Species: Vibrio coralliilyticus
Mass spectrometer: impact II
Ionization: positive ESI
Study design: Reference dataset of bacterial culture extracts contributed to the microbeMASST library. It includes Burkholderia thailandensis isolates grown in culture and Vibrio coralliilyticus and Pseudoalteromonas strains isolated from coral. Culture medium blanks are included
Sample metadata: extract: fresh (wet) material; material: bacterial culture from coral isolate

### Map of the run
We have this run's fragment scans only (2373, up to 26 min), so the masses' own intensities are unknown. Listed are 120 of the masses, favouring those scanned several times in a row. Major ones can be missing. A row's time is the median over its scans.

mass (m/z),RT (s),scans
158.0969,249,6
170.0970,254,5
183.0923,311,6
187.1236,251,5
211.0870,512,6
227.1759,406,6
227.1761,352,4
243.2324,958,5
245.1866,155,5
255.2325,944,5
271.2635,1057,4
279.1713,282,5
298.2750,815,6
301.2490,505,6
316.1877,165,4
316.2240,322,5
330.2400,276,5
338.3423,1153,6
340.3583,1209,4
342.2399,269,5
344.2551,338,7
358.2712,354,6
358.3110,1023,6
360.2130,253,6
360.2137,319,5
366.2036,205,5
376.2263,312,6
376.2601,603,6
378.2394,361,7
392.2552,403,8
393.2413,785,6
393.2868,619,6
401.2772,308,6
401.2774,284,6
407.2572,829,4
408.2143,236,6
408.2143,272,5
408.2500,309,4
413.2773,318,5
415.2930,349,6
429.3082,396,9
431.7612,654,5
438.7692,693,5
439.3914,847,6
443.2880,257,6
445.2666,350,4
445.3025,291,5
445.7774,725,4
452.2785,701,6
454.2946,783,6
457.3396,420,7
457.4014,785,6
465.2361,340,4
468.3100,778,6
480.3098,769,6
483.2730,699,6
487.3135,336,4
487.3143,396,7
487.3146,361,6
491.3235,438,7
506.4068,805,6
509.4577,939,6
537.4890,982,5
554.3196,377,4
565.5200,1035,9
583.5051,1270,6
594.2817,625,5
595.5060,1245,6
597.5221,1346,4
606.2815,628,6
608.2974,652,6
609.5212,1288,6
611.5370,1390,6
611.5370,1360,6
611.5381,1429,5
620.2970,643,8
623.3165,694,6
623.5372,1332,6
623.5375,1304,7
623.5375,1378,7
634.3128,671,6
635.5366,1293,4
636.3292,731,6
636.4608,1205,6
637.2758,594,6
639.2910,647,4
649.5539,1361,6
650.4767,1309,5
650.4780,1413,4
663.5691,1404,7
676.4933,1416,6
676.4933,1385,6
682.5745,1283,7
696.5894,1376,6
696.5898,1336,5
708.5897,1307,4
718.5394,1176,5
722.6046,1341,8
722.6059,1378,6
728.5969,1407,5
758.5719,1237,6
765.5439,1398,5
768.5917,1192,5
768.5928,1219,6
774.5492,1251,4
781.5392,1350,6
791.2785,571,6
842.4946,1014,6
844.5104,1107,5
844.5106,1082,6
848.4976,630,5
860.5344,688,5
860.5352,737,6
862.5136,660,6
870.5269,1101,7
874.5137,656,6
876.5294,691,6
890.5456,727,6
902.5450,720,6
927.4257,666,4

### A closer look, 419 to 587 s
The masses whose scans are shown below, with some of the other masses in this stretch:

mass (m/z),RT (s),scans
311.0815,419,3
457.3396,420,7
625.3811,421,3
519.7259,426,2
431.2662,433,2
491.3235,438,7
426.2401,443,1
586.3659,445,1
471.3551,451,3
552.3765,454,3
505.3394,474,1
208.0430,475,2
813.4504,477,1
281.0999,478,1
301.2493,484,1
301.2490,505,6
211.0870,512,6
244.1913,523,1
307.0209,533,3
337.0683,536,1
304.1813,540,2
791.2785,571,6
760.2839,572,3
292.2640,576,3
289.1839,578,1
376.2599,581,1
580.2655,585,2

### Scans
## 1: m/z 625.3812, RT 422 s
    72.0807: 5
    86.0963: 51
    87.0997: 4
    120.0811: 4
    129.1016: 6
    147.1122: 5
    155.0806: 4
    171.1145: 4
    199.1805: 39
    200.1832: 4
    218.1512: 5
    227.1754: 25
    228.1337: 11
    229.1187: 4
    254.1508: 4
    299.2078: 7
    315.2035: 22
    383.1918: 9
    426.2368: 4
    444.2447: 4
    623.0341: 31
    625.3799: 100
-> Low-mass fragments fit 147.1122 C6H15N2O2+, 120.0811 C8H10N+, 86.0963 C5H12N+, 72.0807 C4H10N+. Possible markers: 86.0963 (leucine or isoleucine immonium).

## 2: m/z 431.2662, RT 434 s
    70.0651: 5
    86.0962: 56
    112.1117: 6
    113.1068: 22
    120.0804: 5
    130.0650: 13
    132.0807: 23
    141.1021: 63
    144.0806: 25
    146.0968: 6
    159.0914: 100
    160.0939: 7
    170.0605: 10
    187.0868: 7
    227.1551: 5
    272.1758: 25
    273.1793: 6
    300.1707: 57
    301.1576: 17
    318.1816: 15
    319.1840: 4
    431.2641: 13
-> Likely formula C23H34N4O4 ([M+H]+, ion C23H35N4O4+). (p = 1.00).
Candidates for C23H34N4O4 [M+H]+, with the chance of each:
  CCC(C)C(N)C(=O)NC(Cc1c[nH]c2ccccc12)C(=O)NC(C(=O)O)C(C)CC: 6%
  CCC(C)C(NC(=O)C(Cc1c[nH]c2ccccc12)NC(=O)C(N)CC(C)C)C(=O)O: 4%
  something else: 90%
Assigned peaks:
  m/z 70.0651 C4H8N+
  m/z 86.0962 C5H12N+
  m/z 112.1117 C7H14N+
  m/z 113.1068 C6H13N2+
  m/z 120.0804 C8H10N+
  m/z 130.0650 C9H8N+
  m/z 132.0807 C9H10N+
  m/z 141.1021 C7H13N2O+
  m/z 144.0806 C10H10N+
  m/z 146.0968 C10H12N+
  m/z 159.0914 C10H11N2+
  m/z 170.0605 C11H8NO+
  m/z 187.0868 C11H11N2O+
  m/z 272.1758 C16H22N3O+
  m/z 300.1707 C17H22N3O2+
  m/z 318.1816 C17H24N3O3+
  m/z 431.2641 C23H35N4O4+ (precursor)

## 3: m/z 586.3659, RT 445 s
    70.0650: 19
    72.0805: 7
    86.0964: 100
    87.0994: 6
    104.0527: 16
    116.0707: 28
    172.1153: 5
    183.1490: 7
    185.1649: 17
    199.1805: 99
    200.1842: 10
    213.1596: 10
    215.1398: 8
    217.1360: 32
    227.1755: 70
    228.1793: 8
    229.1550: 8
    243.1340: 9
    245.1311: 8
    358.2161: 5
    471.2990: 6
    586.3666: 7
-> Low-mass fragments fit 116.0707 C5H10NO2+, 86.0964 C5H12N+, 72.0805 C4H10N+, 70.0650 C4H8N+. Possible markers: 86.0964 (leucine or isoleucine immonium), 70.0650 (proline immonium).

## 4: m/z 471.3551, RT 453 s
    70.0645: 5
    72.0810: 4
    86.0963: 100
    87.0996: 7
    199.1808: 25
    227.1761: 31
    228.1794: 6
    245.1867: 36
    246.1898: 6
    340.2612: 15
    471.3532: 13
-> Likely formula C24H46N4O5 ([M+H]+, ion C24H47N4O5+). (p = 0.98).
Assigned peaks:
  m/z 70.0645 C4H8N+
  m/z 72.0810 C4H10N+
  m/z 86.0963 C5H12N+
  m/z 199.1808 C11H23N2O+
  m/z 227.1761 C12H23N2O2+
  m/z 245.1867 C12H25N2O3+
  m/z 471.3532 C24H47N4O5+ (precursor)

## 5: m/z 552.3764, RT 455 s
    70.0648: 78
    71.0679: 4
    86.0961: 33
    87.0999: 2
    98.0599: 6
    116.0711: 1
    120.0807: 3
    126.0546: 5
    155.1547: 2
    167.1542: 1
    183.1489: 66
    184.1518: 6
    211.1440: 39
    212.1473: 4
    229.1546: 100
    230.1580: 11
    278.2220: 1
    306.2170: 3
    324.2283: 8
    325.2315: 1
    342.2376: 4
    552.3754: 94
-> Likely formula C28H49N5O6 ([M+H]+, ion C28H50N5O6+). (p = 0.93).
Candidates for C28H49N5O6 [M+H]+, with the chance of each:
  CC(C)CC(N)C(=O)N1CCCC1C(=O)NC(CC(C)C)C(=O)N1CCCC1C(=O)NC(CC(C)C)C(=O)O: 23%
  CCC(C)C(N)C(=O)N1CCCC1C(=O)NC(C(=O)N1CCCC1C(=O)NC(C(=O)O)C(C)CC)C(C)CC (in silico): 8%
  something else: 69%
Assigned peaks:
  m/z 70.0648 C4H8N+
  m/z 86.0961 C5H12N+
  m/z 98.0599 C5H8NO+
  m/z 126.0546 C6H8NO2+
  m/z 183.1489 C10H19N2O+
  m/z 211.1440 C11H19N2O2+
  m/z 229.1546 C11H21N2O3+
  m/z 324.2283 C17H30N3O3+
  m/z 342.2376 C17H32N3O4+
  m/z 552.3754 C28H50N5O6+ (precursor)

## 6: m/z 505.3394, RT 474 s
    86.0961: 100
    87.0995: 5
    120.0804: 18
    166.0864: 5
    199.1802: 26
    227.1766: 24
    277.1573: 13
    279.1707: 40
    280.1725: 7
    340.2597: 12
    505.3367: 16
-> Tentatively CC(C)CC(N)C(=O)NC(CC(C)C)C(=O)NC(CC(C)C)C(=O)NC(Cc1ccccc1)C(=O)O or a related isomer (C27H44N4O5, [M+H]+). (p = 0.52).
Candidates for C27H44N4O5 [M+H]+, with the chance of each:
  CC(C)CC(N)C(=O)NC(CC(C)C)C(=O)NC(CC(C)C)C(=O)NC(Cc1ccccc1)C(=O)O: 15%
  CCC(C)C(N)C(=O)NC(C(=O)NC(C(=O)NC(Cc1ccccc1)C(=O)O)C(C)CC)C(C)CC: 6%
  something else: 79%
Assigned peaks:
  m/z 86.0961 C5H12N+
  m/z 120.0804 C8H10N+
  m/z 166.0864 C9H12NO2+
  m/z 199.1802 C11H23N2O+
  m/z 277.1573 C18H19N3+•
  m/z 279.1707 C15H23N2O3+
  m/z 340.2597 C18H34N3O3+
  m/z 505.3367 C27H45N4O5+ (precursor)

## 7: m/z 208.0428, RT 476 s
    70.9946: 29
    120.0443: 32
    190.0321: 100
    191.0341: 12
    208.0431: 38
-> Likely formula C10H9NO2S ([M+H]+, ion C10H10NO2S+). (p = 1.00). Likely class: Azoles.
Candidates for C10H9NO2S [M+H]+, with the chance of each:
  Aeruginol, OCc1csc(-c2ccccc2O)n1: 29%
  4-[4-(hydroxymethyl)-1,3-thiazol-2-yl]phenol, OCc1csc(-c2ccc(O)cc2)n1: 7%
  something else: 64%
Assigned peaks:
  m/z 70.9946 C3H3S+
  m/z 120.0443 C7H6NO+ loss of C3H4OS
  m/z 190.0321 C10H8NOS+ loss of H2O
  m/z 208.0431 C10H10NO2S+ (precursor)

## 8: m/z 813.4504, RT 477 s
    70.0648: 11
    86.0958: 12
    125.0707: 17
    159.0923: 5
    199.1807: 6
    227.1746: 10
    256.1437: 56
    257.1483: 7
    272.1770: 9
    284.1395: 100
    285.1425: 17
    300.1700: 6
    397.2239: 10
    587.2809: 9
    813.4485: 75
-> Low-mass fragments fit 125.0707 C6H9N2O+, 86.0958 C5H12N+, 70.0648 C4H8N+.

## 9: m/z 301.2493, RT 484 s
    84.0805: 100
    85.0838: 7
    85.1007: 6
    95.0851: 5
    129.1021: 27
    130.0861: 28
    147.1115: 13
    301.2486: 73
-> Putatively Lys-C10:0 (C16H32N2O3, [M+H]+): CCCCCCCCCC(=O)NC(CCCCN)C(=O)O Alternative with the same formula: C10:0 N-Acyl Lysine (CCCCCCCCCC(=O)NCCCCC(N)C(=O)O).
Assigned peaks:
  m/z 84.0805 C5H10N+
  m/z 85.1007 C6H13+
  m/z 95.0851 C7H11+
  m/z 129.1021 C6H13N2O+
  m/z 130.0861 C6H12NO2+
  m/z 301.2486 C16H33N2O3+ (precursor)

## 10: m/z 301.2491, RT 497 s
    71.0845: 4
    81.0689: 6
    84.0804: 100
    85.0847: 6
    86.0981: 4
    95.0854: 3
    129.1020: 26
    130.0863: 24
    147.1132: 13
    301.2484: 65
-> Neutral formula C16H32N2O3 ([M+H]+); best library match Lys-C10:0, SMILES CCCCCCCCCC(=O)NC(CCCCN)C(=O)O. The spectrum does not separate it from C10:0 N-Acyl Lysine (CCCCCCCCCC(=O)NCCCCC(N)C(=O)O).
Assigned peaks:
  m/z 71.0845 C5H11+
  m/z 81.0689 C6H9+
  m/z 84.0804 C5H10N+
  m/z 95.0854 C7H11+
  m/z 129.1020 C6H13N2O+
  m/z 130.0863 C6H12NO2+
  m/z 147.1132 C6H15N2O2+
  m/z 301.2484 C16H33N2O3+ (precursor)

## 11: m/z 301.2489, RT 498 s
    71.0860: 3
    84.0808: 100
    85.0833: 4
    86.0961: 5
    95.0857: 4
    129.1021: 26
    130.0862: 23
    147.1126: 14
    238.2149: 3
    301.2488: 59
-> Level 2: Lys-C10:0 | C16H32N2O3 | [M+H]+ | CCCCCCCCCC(=O)NC(CCCCN)C(=O)O Ambiguous: C10:0 N-Acyl Lysine (CCCCCCCCCC(=O)NCCCCC(N)C(=O)O) fits too.
Assigned peaks:
  m/z 84.0808 C5H10N+
  m/z 95.0857 C7H11+
  m/z 129.1021 C6H13N2O+
  m/z 130.0862 C6H12NO2+
  m/z 147.1126 C6H15N2O2+
  m/z 301.2488 C16H33N2O3+ (precursor)

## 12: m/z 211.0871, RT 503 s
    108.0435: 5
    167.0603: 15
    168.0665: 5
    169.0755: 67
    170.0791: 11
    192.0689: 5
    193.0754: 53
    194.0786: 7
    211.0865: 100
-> 1-acetyl beta carboline, CC(=O)c1nccc2c1[nH]c1ccccc12; C13H10N2O, [M+H]+. No standard was run. (p = 0.93). Likely class: Harmala alkaloids.
Candidates for C13H10N2O [M+H]+, with the chance of each:
  1-acetyl beta carboline, CC(=O)c1nccc2c1[nH]c1ccccc12: 93%
  something else: 7%
Assigned peaks:
  m/z 108.0435 C6H6NO+
  m/z 167.0603 C11H7N2+ loss of C2H4O
  m/z 169.0755 C11H9N2+ loss of C2H2O
  m/z 193.0754 C13H9N2+ loss of H2O
  m/z 211.0865 C13H11N2O+ (precursor)

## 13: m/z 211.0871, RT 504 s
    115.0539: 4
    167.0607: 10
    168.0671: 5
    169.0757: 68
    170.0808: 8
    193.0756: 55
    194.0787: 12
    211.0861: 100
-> 1-acetyl beta carboline, CC(=O)c1nccc2c1[nH]c1ccccc12; C13H10N2O, [M+H]+. No standard was run. (p = 0.93).
Candidates for C13H10N2O [M+H]+, with the chance of each:
  1-acetyl beta carboline, CC(=O)c1nccc2c1[nH]c1ccccc12: 93%
  something else: 7%
Assigned peaks:
  m/z 115.0539 C9H7+ loss of C4H4N2O
  m/z 167.0607 C11H7N2+ loss of C2H4O
  m/z 169.0757 C11H9N2+ loss of C2H2O
  m/z 193.0756 C13H9N2+ loss of H2O
  m/z 211.0861 C13H11N2O+ (precursor)

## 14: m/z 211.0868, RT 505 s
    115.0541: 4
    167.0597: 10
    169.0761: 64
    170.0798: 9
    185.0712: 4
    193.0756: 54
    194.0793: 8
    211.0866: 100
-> 1-acetyl beta carboline, CC(=O)c1nccc2c1[nH]c1ccccc12; C13H10N2O, [M+H]+. No standard was run. (p = 0.93).
Candidates for C13H10N2O [M+H]+, with the chance of each:
  1-acetyl beta carboline, CC(=O)c1nccc2c1[nH]c1ccccc12: 93%
  something else: 7%
Assigned peaks:
  m/z 115.0541 C9H7+ loss of C4H4N2O
  m/z 167.0597 C11H7N2+ loss of C2H4O
  m/z 169.0761 C11H9N2+ loss of C2H2O
  m/z 185.0712 C11H9N2O+ loss of C2H2
  m/z 193.0756 C13H9N2+ loss of H2O
  m/z 211.0866 C13H11N2O+ (precursor)

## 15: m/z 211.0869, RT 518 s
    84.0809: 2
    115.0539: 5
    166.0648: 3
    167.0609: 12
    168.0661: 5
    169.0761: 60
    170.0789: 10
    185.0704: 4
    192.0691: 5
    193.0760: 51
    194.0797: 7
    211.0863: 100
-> [M+H]+, C13H10N2O, CC(=O)c1nccc2c1[nH]c1ccccc12, 1-acetyl beta carboline [level 2].
Assigned peaks:
  m/z 166.0648 C12H8N+ loss of CH3NO
  m/z 167.0609 C11H7N2+ loss of C2H4O
  m/z 169.0761 C11H9N2+ loss of C2H2O
  m/z 185.0704 C11H9N2O+ loss of C2H2
  m/z 193.0760 C13H9N2+ loss of H2O
  m/z 211.0863 C13H11N2O+ (precursor)

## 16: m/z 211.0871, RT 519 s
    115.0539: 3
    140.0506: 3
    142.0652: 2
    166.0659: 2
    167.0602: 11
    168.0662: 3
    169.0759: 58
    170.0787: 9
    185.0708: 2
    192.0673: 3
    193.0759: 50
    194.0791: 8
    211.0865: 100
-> [M+H]+, C13H10N2O, CC(=O)c1nccc2c1[nH]c1ccccc12, 1-acetyl beta carboline [level 2] No standard was run, so an isomer is possible.
Assigned peaks:
  m/z 166.0659 C12H8N+ loss of CH3NO
  m/z 167.0602 C11H7N2+ loss of C2H4O
  m/z 169.0759 C11H9N2+ loss of C2H2O
  m/z 185.0708 C11H9N2O+ loss of C2H2
  m/z 193.0759 C13H9N2+ loss of H2O
  m/z 211.0865 C13H11N2O+ (precursor)

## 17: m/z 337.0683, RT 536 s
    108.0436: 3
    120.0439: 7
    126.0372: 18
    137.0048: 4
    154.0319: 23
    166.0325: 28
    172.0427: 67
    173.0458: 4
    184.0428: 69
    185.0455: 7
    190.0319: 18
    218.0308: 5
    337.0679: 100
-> [M+H]+ of C15H16N2O3S2; best candidate, uncertain: O=C1CC(O)C2CSC(C3CSC(c4ccccc4O)=N3)N12. (p = 0.56).
Candidates for C15H16N2O3S2 [M+H]+, with the chance of each:
  O=C1CC(O)C2CSC(C3CSC(c4ccccc4O)=N3)N12: 56%
  something else: 44%
Assigned peaks:
  m/z 108.0436 C6H6NO+
  m/z 120.0439 C7H6NO+
  m/z 126.0372 C6H8NS+
  m/z 137.0048 C7H5OS+
  m/z 154.0319 C7H8NOS+
  m/z 166.0325 C8H8NOS+
  m/z 172.0427 C7H10NO2S+
  m/z 184.0428 C8H10NO2S+
  m/z 190.0319 C10H8NOS+
  m/z 218.0308 C8H12NO2S2+
  m/z 337.0679 C15H17N2O3S2+ (precursor)

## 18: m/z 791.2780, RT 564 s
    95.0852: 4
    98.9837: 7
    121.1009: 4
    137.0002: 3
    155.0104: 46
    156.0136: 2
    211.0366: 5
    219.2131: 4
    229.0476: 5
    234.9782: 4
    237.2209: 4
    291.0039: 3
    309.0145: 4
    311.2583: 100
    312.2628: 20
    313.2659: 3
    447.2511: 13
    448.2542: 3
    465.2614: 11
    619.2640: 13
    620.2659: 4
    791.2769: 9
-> Best ion formula, uncertain: C28H58O19P3+. (p = 0.59).
Candidates for C28H57O19P3 [M+H]+, with the chance of each:
  CCCCCCC=CCCCCCCCC(=O)OCC(O)COP(=O)(O)OCC(O)COP(=O)(O)OCC(O)COP(=O)(O)OCC(O)CO (in silico): 11%
  something else: 89%
Assigned peaks:
  m/z 98.9837 H4O4P+
  m/z 155.0104 C3H8O5P+
  m/z 211.0366 C6H12O6P+
  m/z 229.0476 C6H14O7P+
  m/z 237.2209 C16H29O+
  m/z 311.2583 C19H35O3+
  m/z 447.2511 C22H40O7P+
  m/z 619.2640 C25H49O13P2+
  m/z 791.2769 C28H58O19P3+ (precursor)

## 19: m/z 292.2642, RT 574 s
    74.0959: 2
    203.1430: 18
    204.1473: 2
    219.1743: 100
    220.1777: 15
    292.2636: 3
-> Composition C19H34NO+; not identified further. (p = 1.00).
Assigned peaks:
  m/z 219.1743 C15H23O+ loss of C4H11N
  m/z 292.2636 C19H34NO+ (precursor)

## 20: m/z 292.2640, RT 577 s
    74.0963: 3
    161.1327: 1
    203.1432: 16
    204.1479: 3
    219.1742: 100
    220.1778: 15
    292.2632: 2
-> Composition C19H34NO+; not identified further. (p = 1.00).
Assigned peaks:
  m/z 219.1742 C15H23O+ loss of C4H11N
  m/z 292.2632 C19H34NO+ (precursor)

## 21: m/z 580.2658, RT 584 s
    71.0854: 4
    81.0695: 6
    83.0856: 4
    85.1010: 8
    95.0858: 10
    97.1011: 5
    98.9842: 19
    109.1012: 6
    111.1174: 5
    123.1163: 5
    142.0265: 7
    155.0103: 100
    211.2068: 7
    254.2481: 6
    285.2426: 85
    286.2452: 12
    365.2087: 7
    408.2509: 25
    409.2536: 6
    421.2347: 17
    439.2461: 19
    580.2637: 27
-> Likely formula C22H47NO12P2 ([M+H]+, ion C22H48NO12P2+). (p = 0.93).
Candidates for C22H47NO12P2 [M+H]+, with the chance of each:
  CCCCCCCCCCCCCC(=O)OCC(O)COP(=O)(O)OCC(O)COP(=O)(O)OCCN (in silico): 17%
  CCCCCCCCCCCCCC(=O)OC(COP(=O)(O)OCCN)COP(=O)(O)OCC(O)CO (in silico): 6%
  something else: 77%
Assigned peaks:
  m/z 71.0854 C5H11+
  m/z 81.0695 C6H9+
  m/z 83.0856 C6H11+
  m/z 85.1010 C6H13+
  m/z 95.0858 C7H11+
  m/z 97.1011 C7H13+
  m/z 98.9842 H4O4P+
  m/z 109.1012 C8H13+
  m/z 111.1174 C8H15+
  m/z 123.1163 C9H15+
  m/z 142.0265 C2H9NO4P+
  m/z 155.0103 C3H8O5P+
  m/z 254.2481 C16H32NO+
  m/z 285.2426 C17H33O3+
  m/z 365.2087 C17H34O6P+
  m/z 408.2509 C19H39NO6P+
  m/z 421.2347 C20H38O7P+
  m/z 439.2461 C20H40O8P+
  m/z 580.2637 C22H48NO12P2+ (precursor)

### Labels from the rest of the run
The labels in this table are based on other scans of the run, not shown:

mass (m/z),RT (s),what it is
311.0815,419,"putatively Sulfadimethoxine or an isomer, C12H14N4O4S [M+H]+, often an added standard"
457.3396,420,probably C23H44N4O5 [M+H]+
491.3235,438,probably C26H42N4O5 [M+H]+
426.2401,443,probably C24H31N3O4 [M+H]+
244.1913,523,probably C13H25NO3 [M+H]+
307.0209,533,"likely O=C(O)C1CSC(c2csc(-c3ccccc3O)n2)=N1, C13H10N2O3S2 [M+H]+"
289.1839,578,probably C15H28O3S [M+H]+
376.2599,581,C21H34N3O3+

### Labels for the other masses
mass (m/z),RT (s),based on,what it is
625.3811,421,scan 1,unlabelled
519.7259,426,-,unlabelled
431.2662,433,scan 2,probably C23H34N4O4 [M+H]+
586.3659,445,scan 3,unlabelled
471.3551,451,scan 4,probably C24H46N4O5 [M+H]+
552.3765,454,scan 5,probably C28H49N5O6 [M+H]+
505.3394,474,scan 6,"tentatively CC(C)CC(N)C(=O)NC(CC(C)C)C(=O)NC(CC(C)C)C(=O)NC(Cc1ccccc1)C(=O)O or an isomer, C27H44N4O5 [M+H]+"
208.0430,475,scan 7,probably C10H9NO2S [M+H]+
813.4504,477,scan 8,unlabelled
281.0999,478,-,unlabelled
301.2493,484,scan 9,"putatively Lys-C10:0 or an isomer, C16H32N2O3 [M+H]+"
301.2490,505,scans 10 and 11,"putatively Lys-C10:0 or an isomer, C16H32N2O3 [M+H]+"
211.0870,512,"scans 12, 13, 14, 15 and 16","1-acetyl beta carboline, C13H10N2O [M+H]+"
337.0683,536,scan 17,"tentatively O=C1CC(O)C2CSC(C3CSC(c4ccccc4O)=N3)N12, C15H16N2O3S2 [M+H]+"
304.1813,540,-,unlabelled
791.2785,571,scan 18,tentatively C28H58O19P3+
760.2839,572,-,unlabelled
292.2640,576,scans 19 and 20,C19H34NO+
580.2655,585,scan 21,probably C22H47NO12P2 [M+H]+